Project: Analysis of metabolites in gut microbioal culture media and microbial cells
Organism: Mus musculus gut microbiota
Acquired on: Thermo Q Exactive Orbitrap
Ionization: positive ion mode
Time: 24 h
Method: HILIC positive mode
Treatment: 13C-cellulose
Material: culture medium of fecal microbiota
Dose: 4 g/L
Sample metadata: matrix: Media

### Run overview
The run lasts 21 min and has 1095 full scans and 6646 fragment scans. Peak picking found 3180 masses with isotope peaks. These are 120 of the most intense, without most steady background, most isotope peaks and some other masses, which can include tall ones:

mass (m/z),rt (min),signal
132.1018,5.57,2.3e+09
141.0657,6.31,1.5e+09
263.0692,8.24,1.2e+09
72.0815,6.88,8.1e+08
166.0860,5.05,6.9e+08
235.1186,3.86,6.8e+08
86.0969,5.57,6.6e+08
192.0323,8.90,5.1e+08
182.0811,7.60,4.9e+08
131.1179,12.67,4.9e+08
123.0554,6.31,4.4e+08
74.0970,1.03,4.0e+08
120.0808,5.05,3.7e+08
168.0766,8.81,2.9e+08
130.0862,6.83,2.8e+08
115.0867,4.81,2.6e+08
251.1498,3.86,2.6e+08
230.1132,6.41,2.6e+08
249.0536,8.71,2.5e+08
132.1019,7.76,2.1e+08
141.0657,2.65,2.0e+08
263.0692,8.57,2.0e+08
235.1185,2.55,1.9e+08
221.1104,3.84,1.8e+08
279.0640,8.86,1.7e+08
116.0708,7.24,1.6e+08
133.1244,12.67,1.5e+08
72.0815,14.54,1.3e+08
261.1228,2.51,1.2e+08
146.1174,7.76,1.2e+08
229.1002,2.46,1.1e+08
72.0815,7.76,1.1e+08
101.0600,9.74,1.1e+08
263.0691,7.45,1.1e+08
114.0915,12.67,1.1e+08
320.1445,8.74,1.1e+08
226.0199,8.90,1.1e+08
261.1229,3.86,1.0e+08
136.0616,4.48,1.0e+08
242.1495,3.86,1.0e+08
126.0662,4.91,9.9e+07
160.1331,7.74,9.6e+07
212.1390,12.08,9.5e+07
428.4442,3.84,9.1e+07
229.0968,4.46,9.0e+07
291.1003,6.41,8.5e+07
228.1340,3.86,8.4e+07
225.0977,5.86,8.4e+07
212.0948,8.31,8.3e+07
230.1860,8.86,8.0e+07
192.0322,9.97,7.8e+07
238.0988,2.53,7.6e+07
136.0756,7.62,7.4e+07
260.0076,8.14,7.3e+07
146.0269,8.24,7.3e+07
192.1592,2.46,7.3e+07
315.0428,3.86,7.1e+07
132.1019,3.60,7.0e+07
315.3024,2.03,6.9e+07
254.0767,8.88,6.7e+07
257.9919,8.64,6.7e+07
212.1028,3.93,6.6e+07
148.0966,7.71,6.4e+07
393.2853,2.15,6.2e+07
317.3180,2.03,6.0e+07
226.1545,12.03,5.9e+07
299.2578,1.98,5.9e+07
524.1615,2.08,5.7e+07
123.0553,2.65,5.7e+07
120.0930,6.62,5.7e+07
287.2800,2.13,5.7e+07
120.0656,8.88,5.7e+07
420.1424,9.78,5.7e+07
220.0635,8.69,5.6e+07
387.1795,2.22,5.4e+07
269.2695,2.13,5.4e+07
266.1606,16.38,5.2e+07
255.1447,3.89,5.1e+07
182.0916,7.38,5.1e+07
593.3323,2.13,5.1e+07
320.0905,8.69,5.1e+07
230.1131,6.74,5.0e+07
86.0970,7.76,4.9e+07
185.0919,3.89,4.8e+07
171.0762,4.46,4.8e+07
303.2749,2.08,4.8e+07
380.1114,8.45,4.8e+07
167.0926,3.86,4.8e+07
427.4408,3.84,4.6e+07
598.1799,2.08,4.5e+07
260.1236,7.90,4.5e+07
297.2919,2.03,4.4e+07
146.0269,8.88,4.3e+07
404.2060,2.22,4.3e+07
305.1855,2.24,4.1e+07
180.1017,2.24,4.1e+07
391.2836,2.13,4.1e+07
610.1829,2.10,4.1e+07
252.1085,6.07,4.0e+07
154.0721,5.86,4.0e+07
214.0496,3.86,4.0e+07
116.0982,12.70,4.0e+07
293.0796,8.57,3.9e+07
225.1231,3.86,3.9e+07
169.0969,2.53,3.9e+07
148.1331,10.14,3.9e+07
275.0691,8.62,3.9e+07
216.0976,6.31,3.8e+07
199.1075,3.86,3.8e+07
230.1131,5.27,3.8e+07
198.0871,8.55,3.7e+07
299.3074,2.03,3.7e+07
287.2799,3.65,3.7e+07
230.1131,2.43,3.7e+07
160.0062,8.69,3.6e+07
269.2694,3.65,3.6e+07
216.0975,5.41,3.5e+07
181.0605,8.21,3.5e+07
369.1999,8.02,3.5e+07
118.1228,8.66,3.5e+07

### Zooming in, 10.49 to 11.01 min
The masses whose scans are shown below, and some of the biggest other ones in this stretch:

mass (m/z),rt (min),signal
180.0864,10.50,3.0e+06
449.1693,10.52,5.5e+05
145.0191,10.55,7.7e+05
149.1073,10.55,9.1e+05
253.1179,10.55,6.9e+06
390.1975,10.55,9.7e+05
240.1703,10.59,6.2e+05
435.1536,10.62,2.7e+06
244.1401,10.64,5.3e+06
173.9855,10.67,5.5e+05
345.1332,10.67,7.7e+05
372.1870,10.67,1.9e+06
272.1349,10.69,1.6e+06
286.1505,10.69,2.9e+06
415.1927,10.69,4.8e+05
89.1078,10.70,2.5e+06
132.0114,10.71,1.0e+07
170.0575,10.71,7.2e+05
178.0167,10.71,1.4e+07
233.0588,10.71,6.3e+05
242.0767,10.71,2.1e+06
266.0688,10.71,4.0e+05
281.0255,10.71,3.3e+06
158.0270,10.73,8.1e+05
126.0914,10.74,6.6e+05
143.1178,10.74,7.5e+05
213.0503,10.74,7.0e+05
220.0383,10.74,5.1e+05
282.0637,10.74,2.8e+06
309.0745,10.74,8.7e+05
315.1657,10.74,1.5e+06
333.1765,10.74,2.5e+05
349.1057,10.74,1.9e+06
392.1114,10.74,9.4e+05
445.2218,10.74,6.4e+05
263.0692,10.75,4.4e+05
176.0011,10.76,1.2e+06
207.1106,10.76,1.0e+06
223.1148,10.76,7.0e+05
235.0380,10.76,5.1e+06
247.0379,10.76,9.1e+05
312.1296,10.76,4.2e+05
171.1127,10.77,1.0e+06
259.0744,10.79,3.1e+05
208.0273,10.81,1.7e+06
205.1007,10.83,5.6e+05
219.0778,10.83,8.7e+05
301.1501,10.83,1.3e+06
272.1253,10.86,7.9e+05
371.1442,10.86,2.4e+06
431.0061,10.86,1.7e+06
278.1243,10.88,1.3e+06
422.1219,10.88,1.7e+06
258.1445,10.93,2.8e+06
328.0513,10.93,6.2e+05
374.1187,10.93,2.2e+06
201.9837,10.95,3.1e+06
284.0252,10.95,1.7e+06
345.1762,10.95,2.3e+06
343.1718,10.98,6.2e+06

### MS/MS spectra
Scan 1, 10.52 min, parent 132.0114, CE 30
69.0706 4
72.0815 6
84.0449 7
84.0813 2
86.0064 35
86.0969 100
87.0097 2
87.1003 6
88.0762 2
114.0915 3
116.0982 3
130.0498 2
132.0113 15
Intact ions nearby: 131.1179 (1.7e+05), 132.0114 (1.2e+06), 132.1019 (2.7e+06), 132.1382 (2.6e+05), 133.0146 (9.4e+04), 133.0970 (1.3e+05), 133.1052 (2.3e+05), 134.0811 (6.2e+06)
The ion is C4H6NO2S+. Possibly formed in the source. Some main peaks are unassigned, so the spectrum may be mixed. The spectrum may be mixed.

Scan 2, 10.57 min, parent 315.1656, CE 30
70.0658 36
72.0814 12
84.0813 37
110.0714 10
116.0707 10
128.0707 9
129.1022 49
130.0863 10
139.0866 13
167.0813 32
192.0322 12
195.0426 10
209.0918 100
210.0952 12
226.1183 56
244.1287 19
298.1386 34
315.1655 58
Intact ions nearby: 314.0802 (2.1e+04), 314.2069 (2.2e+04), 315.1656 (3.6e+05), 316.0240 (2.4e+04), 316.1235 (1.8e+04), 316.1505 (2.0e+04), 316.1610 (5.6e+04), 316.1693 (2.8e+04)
Tentative composition C13H23N4O5+.
Peak formulas, by exact mass: 70.0658 C4H8N+ | 72.0814 C4H10N+ | 84.0813 C5H10N+ | 110.0714 C5H8N3+ | 116.0707 C5H10NO2+ | 128.0707 C6H10NO2+ | 129.1022 C6H13N2O+ | 130.0863 C6H12NO2+ | 139.0866 C7H11N2O+ | 167.0813 C8H11N2O2+ | 209.0918 C10H13N2O3+ | 226.1183 C10H16N3O3+ | 244.1287 C10H18N3O4+ | 298.1386 C13H20N3O5+ | 315.1655 precursor

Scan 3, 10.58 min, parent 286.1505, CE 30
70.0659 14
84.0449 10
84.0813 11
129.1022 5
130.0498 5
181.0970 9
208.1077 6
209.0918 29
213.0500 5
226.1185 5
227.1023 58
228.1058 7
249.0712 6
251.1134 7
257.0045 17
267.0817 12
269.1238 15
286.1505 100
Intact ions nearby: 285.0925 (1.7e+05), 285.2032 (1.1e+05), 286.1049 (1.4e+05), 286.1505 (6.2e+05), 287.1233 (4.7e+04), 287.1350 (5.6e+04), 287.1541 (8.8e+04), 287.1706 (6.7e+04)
Tentative composition C11H20N5O4+.
Chance of each structure for C11H19N5O4 [M+H]+: cyclo(L-arginyl-glutamyl), N=C(N)NCCCC1NC(=O)C(CCC(=O)O)NC1=O 26% | NC(N)=NCCCC(NC(=O)C1CCC(=O)N1)C(=O)O 5% | not listed 69%
Peak formulas, by exact mass: 70.0659 C4H8N+ | 84.0449 C4H6NO+ | 84.0813 C5H10N+ | 129.1022 C6H13N2O+ | 130.0498 C5H8NO3+ | 181.0970 C9H13N2O2+ | 208.1077 C10H14N3O2+ | 209.0918 C10H13N2O3+ | 226.1185 C10H16N3O3+ | 227.1023 C10H15N2O4+ | 251.1134 C11H15N4O3+ | 269.1238 C11H17N4O4+ | 286.1505 precursor

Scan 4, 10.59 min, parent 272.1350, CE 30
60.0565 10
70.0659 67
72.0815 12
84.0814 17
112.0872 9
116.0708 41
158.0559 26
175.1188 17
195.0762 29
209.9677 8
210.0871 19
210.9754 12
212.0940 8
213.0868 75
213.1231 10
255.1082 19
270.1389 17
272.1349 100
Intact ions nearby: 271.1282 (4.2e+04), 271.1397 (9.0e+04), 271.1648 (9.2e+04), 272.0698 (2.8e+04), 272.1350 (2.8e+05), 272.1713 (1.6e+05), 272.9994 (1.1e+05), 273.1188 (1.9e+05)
Tentative composition C10H18N5O4+.
Peak formulas, by exact mass: 70.0659 C4H8N+ | 72.0815 C4H10N+ | 84.0814 C5H10N+ | 112.0872 C5H10N3+ | 116.0708 C5H10NO2+ | 158.0559 C5H8N3O3+ | 175.1188 C6H15N4O2+ | 195.0762 C9H11N2O3+ | 210.0871 C9H12N3O3+ | 213.0868 C9H13N2O4+ | 255.1082 C10H15N4O4+ | 272.1349 precursor

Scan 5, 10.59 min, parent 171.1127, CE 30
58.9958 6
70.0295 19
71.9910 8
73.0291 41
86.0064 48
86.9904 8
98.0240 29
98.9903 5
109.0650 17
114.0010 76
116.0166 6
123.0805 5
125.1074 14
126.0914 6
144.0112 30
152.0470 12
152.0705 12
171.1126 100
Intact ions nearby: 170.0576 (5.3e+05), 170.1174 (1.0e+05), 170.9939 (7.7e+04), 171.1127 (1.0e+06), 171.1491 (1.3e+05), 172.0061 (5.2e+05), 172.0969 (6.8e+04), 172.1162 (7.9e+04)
C8H15N2O2+; most likely C8H14N2O2 as [M+H]+. No structure assigned.

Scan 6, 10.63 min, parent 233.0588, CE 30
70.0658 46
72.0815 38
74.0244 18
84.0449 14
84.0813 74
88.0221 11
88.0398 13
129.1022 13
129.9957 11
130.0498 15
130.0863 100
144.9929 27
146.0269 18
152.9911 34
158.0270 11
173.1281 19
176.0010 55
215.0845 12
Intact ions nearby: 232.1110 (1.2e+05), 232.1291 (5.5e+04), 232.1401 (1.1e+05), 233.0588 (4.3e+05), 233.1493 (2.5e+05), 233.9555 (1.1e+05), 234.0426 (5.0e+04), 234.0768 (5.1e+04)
Tentative composition C8H13N2O4S+. This scan alone may not settle the call.
Peak formulas, by exact mass: 70.0658 C4H8N+ | 72.0815 C4H10N+ | 74.0244 C2H4NO2+ | 84.0449 C4H6NO+ | 84.0813 C5H10N+ | 88.0221 C3H6NS+ | 88.0398 C3H6NO2+ | 129.1022 C6H13N2O+ | 129.9957 C4H4NO2S+ | 130.0498 C5H8NO3+ | 130.0863 C6H12NO2+ | 146.0269 C5H8NO2S+ | 158.0270 C6H8NO2S+ | 176.0010 C5H6NO4S+

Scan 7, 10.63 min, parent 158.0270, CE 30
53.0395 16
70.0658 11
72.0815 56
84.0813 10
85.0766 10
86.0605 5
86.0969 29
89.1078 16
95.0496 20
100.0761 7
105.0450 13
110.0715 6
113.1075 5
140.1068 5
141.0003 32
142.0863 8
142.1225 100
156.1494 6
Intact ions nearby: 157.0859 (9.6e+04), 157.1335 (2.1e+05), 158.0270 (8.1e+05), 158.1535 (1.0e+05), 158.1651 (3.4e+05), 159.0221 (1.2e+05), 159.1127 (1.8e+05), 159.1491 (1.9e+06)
The ion is C6H8NO2S+. Some main peaks are unassigned, so the spectrum may be mixed.

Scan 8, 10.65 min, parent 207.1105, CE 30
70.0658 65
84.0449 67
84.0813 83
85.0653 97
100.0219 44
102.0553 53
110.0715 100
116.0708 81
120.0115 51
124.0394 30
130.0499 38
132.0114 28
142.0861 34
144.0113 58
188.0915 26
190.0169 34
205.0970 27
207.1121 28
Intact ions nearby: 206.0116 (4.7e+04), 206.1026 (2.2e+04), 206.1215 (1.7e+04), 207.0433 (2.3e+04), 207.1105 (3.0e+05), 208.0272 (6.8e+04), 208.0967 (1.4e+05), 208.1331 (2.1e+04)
Tentative composition C9H16N2NaO2+. This ion alone may not settle the call.
Peak formulas, by exact mass: 70.0658 C4H8N+ | 84.0449 C4H6NO+ | 84.0813 C5H10N+ | 85.0653 C5H9O+ | 102.0553 C4H8NO2+ | 116.0708 C5H10NO2+ | 124.0394 C6H6NO2+ | 142.0861 C7H12NO2+ | 207.1121 precursor

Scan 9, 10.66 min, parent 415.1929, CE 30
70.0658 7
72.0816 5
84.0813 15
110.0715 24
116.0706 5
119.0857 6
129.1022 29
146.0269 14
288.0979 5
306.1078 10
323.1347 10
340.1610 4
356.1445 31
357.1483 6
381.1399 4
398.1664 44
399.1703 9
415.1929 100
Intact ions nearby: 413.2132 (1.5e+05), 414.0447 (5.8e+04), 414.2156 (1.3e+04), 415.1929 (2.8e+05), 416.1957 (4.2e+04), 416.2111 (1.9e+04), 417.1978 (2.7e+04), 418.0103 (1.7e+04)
Tentative composition C16H27N6O7+. This spectrum alone may not be enough to confirm it.
Chance of each structure: NC(N)=NCCCC(NC(=O)C(CCC(=O)O)NC(=O)C1CCC(=O)N1)C(=O)O as [M+H]+ 39% | glutamylglutamylarginine, NC(N)=NCCCC(NC(=O)C(CCC(=O)O)NC(=O)C(N)CCC(=O)O)C(=O)O as [M+H-H2O]+ 6% | not listed 55%
Peak formulas, by exact mass: 70.0658 C4H8N+ | 72.0816 C4H10N+ | 84.0813 C5H10N+ | 110.0715 C5H8N3+ | 116.0706 C5H10NO2+ | 119.0857 C9H11+ | 129.1022 C6H13N2O+ | 288.0979 C14H14N3O4+ | 306.1078 C14H16N3O5+ | 323.1347 C14H19N4O5+ | 340.1610 C14H22N5O5+ | 398.1664 C16H24N5O7+ | 415.1929 precursor

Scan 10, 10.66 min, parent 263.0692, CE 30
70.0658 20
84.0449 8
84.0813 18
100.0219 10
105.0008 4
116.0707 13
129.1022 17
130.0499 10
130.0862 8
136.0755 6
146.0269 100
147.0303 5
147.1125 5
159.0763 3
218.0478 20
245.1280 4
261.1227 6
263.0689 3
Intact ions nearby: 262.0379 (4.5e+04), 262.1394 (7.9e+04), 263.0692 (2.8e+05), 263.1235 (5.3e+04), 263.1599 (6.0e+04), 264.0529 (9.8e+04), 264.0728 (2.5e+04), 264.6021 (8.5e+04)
Tentative composition C9H15N2O5S+.
Peak formulas, by exact mass: 70.0658 C4H8N+ | 84.0449 C4H6NO+ | 84.0813 C5H10N+ | 100.0219 C4H6NS+ | 116.0707 C5H10NO2+ | 129.1022 C6H13N2O+ | 130.0499 C5H8NO3+ | 130.0862 C6H12NO2+ | 136.0755 C8H10NO+ | 146.0269 C5H8NO2S+ | 147.1125 C6H15N2O2+ | 218.0478 C8H12NO4S+ | 263.0689 precursor

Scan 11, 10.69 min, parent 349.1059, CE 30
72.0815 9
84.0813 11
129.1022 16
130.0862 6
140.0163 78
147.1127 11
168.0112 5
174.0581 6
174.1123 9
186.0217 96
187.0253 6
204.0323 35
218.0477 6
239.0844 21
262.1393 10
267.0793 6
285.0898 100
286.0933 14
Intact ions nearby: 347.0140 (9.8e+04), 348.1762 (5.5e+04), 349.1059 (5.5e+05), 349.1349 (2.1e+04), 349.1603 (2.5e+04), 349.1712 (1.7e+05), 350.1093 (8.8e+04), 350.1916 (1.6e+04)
Probably not a sample metabolite as such: iron adduct ion, FeC12H25N2O6+.

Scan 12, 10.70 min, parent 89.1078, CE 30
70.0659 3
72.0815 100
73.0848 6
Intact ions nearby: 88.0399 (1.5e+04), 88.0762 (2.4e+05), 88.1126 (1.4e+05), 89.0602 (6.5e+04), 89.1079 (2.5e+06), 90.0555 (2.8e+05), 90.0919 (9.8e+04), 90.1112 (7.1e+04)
C4H13N2+; most likely C4H12N2 as [M+H]+. No structure assigned.
Chance of each structure for C4H12N2 [M+H]+: Putrescine, NCCCCN 16% | 1,1-Dimethylethylenediamine, CN(C)CCN 5% | N-Ethylethylenediamine, CCNCCN 3% | not listed 76%
Peak formulas, by exact mass: 72.0815 C4H10N+

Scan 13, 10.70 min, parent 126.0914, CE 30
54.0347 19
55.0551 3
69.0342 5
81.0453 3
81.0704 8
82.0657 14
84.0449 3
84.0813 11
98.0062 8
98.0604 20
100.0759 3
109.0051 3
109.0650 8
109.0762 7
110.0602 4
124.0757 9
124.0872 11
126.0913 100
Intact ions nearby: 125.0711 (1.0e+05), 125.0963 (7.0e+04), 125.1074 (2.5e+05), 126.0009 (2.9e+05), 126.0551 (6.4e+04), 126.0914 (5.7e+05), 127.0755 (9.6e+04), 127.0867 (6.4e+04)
C7H12NO+; most likely C7H11NO as [M+H]+. No structure assigned.
Peak formulas, by exact mass: 54.0347 C3H4N+ | 55.0551 C4H7+ | 69.0342 C4H5O+ | 81.0704 C6H9+ | 82.0657 C5H8N+ | 84.0449 C4H6NO+ | 84.0813 C5H10N+ | 98.0604 C5H8NO+ | 100.0759 C5H10NO+ | 109.0650 C7H9O+ | 110.0602 C6H8NO+ | 126.0913 precursor

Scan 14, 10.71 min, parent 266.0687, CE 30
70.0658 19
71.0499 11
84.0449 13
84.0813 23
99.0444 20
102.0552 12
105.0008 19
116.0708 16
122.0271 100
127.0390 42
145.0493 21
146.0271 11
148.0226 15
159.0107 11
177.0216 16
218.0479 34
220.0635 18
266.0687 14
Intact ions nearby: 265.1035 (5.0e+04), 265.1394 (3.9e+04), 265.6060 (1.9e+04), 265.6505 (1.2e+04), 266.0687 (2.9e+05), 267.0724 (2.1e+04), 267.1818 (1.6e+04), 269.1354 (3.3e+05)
C9H16NO6S+; most likely C9H15NO6S as [M+H]+. No structure assigned.
Peak formulas, by exact mass: 70.0658 C4H8N+ | 71.0499 C4H7O+ | 84.0449 C4H6NO+ | 84.0813 C5H10N+ | 99.0444 C5H7O2+ | 102.0552 C4H8NO2+ | 105.0008 C3H5O2S+ | 116.0708 C5H10NO2+ | 122.0271 C3H8NO2S+ | 127.0390 C6H7O3+ | 145.0493 C6H9O4+ | 146.0271 C5H8NO2S+ | 148.0226 C8H6NS+ | 159.0107 C6H7O3S+ | 177.0216 C6H9O4S+ | 218.0479 C8H12NO4S+ | 220.0635 C8H14NO4S+ | 266.0687 precursor

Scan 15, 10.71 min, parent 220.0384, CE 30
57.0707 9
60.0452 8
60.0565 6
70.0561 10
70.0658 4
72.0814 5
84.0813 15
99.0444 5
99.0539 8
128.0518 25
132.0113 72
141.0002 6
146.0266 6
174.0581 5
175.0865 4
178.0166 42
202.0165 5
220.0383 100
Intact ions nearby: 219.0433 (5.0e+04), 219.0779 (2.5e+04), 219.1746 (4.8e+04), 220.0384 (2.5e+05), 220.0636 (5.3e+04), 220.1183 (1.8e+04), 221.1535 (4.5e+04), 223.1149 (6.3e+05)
Probably not a sample metabolite as such: iron adduct ion, FeC7H16O4+.

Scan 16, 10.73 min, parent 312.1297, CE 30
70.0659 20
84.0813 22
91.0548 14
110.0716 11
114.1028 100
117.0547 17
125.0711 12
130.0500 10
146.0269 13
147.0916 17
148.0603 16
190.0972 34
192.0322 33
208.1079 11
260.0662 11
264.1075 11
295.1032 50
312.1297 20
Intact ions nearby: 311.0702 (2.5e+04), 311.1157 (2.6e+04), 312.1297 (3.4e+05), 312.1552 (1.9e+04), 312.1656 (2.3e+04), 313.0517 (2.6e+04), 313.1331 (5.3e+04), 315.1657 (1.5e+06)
Tentative composition C12H18N5O5+. This spectrum alone may not be enough to confirm it.
Chance of each structure for C12H17N5O5 [M+H]+: N2,N2-Dimethylguanosine, CN(C)c1nc2c(ncn2C2OC(CO)C(O)C2O)c(=O)[nH]1 37% | not listed 63%
Peak formulas, by exact mass: 70.0659 C4H8N+ | 84.0813 C5H10N+ | 91.0548 C7H7+ | 110.0716 C5H8N3+ | 114.1028 C5H12N3+ | 117.0547 C5H9O3+ | 125.0711 C6H9N2O+ | 130.0500 C5H8NO3+ | 147.0916 C9H11N2+ | 148.0603 C5H10NO4+ | 190.0972 C10H12N3O+ | 208.1079 C10H14N3O2+ | 295.1032 C12H15N4O5+ | 312.1297 precursor

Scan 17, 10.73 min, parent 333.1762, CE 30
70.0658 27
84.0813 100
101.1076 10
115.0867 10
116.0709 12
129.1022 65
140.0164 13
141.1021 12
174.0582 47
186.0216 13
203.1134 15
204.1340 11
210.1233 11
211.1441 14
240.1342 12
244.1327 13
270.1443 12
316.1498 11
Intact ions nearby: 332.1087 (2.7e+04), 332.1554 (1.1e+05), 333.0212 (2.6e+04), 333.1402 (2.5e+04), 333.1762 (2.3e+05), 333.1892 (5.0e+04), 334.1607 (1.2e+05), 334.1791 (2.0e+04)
C13H25N4O6+; most likely C13H24N4O6 as [M+H]+. No structure assigned.
Peak formulas, by exact mass: 70.0658 C4H8N+ | 84.0813 C5H10N+ | 101.1076 C5H13N2+ | 115.0867 C5H11N2O+ | 116.0709 C5H10NO2+ | 129.1022 C6H13N2O+ | 141.1021 C7H13N2O+ | 203.1134 C7H15N4O3+ | 204.1340 C8H18N3O3+ | 210.1233 C10H16N3O2+ | 211.1441 C11H19N2O2+ | 240.1342 C11H18N3O3+ | 244.1327 C13H16N4O+• | 270.1443 C12H20N3O4+ | 316.1498 C13H22N3O6+

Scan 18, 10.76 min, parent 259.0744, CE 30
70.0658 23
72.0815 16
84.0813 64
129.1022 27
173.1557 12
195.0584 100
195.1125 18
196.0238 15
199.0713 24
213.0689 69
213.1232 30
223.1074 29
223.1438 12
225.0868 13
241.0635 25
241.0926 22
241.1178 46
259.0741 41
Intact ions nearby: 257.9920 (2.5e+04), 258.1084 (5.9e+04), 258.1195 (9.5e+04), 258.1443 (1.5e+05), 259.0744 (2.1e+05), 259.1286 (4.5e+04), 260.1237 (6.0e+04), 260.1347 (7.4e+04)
Tentative composition C10H15N2O4S+.
Peak formulas, by exact mass: 70.0658 C4H8N+ | 72.0815 C4H10N+ | 84.0813 C5H10N+ | 129.1022 C6H13N2O+ | 195.0584 C9H11N2OS+ | 195.1125 C10H15N2O2+ | 199.0713 C8H11N2O4+ | 213.0689 C9H13N2O2S+ | 225.0868 C10H13N2O4+ | 241.0635 C10H13N2O3S+ | 259.0741 precursor

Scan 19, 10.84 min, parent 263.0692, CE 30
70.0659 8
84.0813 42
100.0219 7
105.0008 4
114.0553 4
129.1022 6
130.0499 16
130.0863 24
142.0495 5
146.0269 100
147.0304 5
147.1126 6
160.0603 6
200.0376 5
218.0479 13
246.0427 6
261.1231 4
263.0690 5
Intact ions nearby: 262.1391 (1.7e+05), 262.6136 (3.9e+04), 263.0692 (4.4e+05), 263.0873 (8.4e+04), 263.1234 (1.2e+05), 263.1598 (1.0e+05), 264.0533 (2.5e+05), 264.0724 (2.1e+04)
Tentative composition C9H15N2O5S+.
Peak formulas, by exact mass: 70.0659 C4H8N+ | 84.0813 C5H10N+ | 100.0219 C4H6NS+ | 105.0008 C3H5O2S+ | 129.1022 C6H13N2O+ | 130.0499 C5H8NO3+ | 130.0863 C6H12NO2+ | 142.0495 C6H8NO3+ | 146.0269 C5H8NO2S+ | 147.1126 C6H15N2O2+ | 160.0603 C6H10NO4+ | 200.0376 C8H10NO3S+ | 218.0479 C8H12NO4S+ | 246.0427 C9H12NO5S+ | 263.0690 precursor

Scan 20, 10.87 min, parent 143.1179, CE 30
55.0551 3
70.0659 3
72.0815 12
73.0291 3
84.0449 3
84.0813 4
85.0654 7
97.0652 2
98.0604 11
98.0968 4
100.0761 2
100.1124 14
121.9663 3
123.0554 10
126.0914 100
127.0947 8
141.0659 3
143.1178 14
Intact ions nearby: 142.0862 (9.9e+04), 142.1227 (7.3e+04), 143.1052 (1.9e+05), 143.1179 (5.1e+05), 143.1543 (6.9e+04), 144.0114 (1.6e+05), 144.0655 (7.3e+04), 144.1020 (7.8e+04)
C7H15N2O+; most likely C7H14N2O as [M+H]+. No structure assigned.
Peak formulas, by exact mass: 72.0815 C4H10N+ | 84.0813 C5H10N+ | 85.0654 C5H9O+ | 98.0604 C5H8NO+ | 98.0968 C6H12N+ | 100.1124 C6H14N+ | 126.0914 C7H12NO+ | 143.1178 precursor

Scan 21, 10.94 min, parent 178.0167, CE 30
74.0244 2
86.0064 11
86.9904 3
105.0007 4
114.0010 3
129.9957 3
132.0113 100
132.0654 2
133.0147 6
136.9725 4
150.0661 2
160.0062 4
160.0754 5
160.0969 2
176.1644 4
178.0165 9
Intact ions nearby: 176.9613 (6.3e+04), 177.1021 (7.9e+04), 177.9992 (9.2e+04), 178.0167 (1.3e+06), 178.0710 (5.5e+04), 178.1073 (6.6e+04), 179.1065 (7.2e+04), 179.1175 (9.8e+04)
The ion is C5H8NO4S+.
Peak formulas, by exact mass: 86.0064 C3H4NS+ | 105.0007 C3H5O2S+ | 132.0113 C4H6NO2S+ | 178.0165 precursor

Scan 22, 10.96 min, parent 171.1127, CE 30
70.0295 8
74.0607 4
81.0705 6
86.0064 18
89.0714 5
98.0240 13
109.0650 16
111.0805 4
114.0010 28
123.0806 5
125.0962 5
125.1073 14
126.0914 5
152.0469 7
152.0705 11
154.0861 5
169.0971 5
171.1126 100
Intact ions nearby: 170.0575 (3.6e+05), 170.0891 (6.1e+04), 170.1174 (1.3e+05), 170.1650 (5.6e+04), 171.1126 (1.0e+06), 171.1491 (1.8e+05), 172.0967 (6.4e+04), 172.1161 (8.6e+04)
C8H15N2O2+; most likely C8H14N2O2 as [M+H]+. No structure assigned.
Chance of each structure for C8H14N2O2 [M+H]+: 2-methyl-5-propan-2-yl-2,5-dihydropyrazine-3,6-diol, CC1N=C(O)C(C(C)C)N=C1O 12% | 1,5-diazecane-2,6-dione, O=C1CCCCNC(=O)CCN1 4% | not listed 84%
Peak formulas, by exact mass: 70.0295 C3H4NO+ | 74.0607 C3H8NO+ | 81.0705 C6H9+ | 89.0714 C3H9N2O+ | 98.0240 C4H4NO2+ | 109.0650 C7H9O+ | 111.0805 C7H11O+ | 125.1073 C7H13N2+ | 126.0914 C7H12NO+ | 154.0861 C8H12NO2+ | 171.1126 precursor

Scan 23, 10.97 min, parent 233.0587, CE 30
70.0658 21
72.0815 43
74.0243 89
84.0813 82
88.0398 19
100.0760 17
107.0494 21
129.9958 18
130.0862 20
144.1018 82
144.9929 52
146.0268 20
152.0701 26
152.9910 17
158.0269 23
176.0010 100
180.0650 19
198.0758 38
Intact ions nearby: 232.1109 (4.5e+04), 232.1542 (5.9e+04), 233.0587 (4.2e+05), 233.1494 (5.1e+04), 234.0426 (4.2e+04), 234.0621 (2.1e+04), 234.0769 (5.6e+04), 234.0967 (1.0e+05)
Tentative composition C8H13N2O4S+. This ion alone may not settle the call.
Peak formulas, by exact mass: 70.0658 C4H8N+ | 72.0815 C4H10N+ | 74.0243 C2H4NO2+ | 84.0813 C5H10N+ | 88.0398 C3H6NO2+ | 100.0760 C5H10NO+ | 107.0494 C7H7O+ | 129.9958 C4H4NO2S+ | 130.0862 C6H12NO2+ | 146.0268 C5H8NO2S+ | 152.0701 C8H10NO2+ | 158.0269 C6H8NO2S+ | 176.0010 C5H6NO4S+

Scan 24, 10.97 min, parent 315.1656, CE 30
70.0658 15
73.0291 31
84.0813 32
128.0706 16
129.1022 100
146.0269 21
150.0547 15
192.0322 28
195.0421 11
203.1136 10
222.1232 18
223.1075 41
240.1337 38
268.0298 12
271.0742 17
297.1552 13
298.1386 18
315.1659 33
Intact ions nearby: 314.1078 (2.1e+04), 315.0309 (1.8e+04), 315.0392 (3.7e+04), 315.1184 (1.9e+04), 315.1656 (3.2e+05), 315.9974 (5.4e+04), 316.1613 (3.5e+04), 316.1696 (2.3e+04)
Tentative composition C13H23N4O5+.
Peak formulas, by exact mass: 70.0658 C4H8N+ | 73.0291 C3H5O2+ | 84.0813 C5H10N+ | 128.0706 C6H10NO2+ | 129.1022 C6H13N2O+ | 150.0547 C8H8NO2+ | 203.1136 C7H15N4O3+ | 222.1232 C11H16N3O2+ | 223.1075 C11H15N2O3+ | 240.1337 C11H18N3O3+ | 297.1552 C13H21N4O4+ | 298.1386 C13H20N3O5+ | 315.1659 precursor

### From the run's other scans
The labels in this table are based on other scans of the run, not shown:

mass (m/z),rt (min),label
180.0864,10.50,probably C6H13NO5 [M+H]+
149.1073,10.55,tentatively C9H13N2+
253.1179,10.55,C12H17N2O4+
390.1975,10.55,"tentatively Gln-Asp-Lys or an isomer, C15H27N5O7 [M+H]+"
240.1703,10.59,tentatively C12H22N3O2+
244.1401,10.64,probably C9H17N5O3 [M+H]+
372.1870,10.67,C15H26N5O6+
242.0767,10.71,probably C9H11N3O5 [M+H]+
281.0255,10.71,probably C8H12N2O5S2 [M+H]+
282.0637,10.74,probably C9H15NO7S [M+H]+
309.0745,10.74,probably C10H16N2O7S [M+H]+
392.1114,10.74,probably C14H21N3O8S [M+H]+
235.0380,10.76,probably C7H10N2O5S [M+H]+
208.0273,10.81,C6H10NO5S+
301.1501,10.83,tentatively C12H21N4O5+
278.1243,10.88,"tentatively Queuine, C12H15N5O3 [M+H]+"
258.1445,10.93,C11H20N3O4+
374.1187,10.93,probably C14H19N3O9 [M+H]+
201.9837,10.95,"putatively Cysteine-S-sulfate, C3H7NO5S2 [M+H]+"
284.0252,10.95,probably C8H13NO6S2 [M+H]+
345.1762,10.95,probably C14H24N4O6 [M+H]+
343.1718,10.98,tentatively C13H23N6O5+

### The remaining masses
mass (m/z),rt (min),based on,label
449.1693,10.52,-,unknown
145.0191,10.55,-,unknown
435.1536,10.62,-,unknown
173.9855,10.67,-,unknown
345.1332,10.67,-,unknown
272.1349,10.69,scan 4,tentatively C10H18N5O4+
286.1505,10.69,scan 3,tentatively C11H20N5O4+
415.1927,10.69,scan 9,tentatively C16H27N6O7+
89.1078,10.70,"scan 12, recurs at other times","probably C4H12N2 [M+H]+ (perhaps background, or a peak's tail)"
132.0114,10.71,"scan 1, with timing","C4H6NO2S+, probably an in-source fragment of the molecule that gives 178.0167 (C5H8NO4S+)"
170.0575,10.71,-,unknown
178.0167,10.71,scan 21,C5H8NO4S+
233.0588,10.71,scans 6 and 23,tentatively C8H13N2O4S+
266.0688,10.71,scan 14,probably C9H15NO6S [M+H]+
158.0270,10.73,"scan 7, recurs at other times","probably C6H8NO2S+ (the spectrum may be mixed) (perhaps background, or a peak's tail)"
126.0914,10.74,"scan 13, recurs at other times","probably C7H11NO [M+H]+ (perhaps background, or a peak's tail)"
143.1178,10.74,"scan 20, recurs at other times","probably C7H14N2O [M+H]+ (perhaps background, or a peak's tail)"
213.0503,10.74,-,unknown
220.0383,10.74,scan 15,probably an iron adduct ion
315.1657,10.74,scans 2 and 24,tentatively C13H23N4O5+
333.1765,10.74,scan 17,probably C13H24N4O6 [M+H]+
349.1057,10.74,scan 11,probably an iron adduct ion
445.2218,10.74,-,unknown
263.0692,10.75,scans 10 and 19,tentatively C9H15N2O5S+
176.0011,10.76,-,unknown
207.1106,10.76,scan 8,tentatively C9H16N2NaO2+
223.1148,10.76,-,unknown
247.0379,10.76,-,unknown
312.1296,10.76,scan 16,tentatively C12H18N5O5+
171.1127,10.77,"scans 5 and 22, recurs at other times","probably C8H14N2O2 [M+H]+ (perhaps background, or a peak's tail)"
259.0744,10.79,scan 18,tentatively C10H15N2O4S+
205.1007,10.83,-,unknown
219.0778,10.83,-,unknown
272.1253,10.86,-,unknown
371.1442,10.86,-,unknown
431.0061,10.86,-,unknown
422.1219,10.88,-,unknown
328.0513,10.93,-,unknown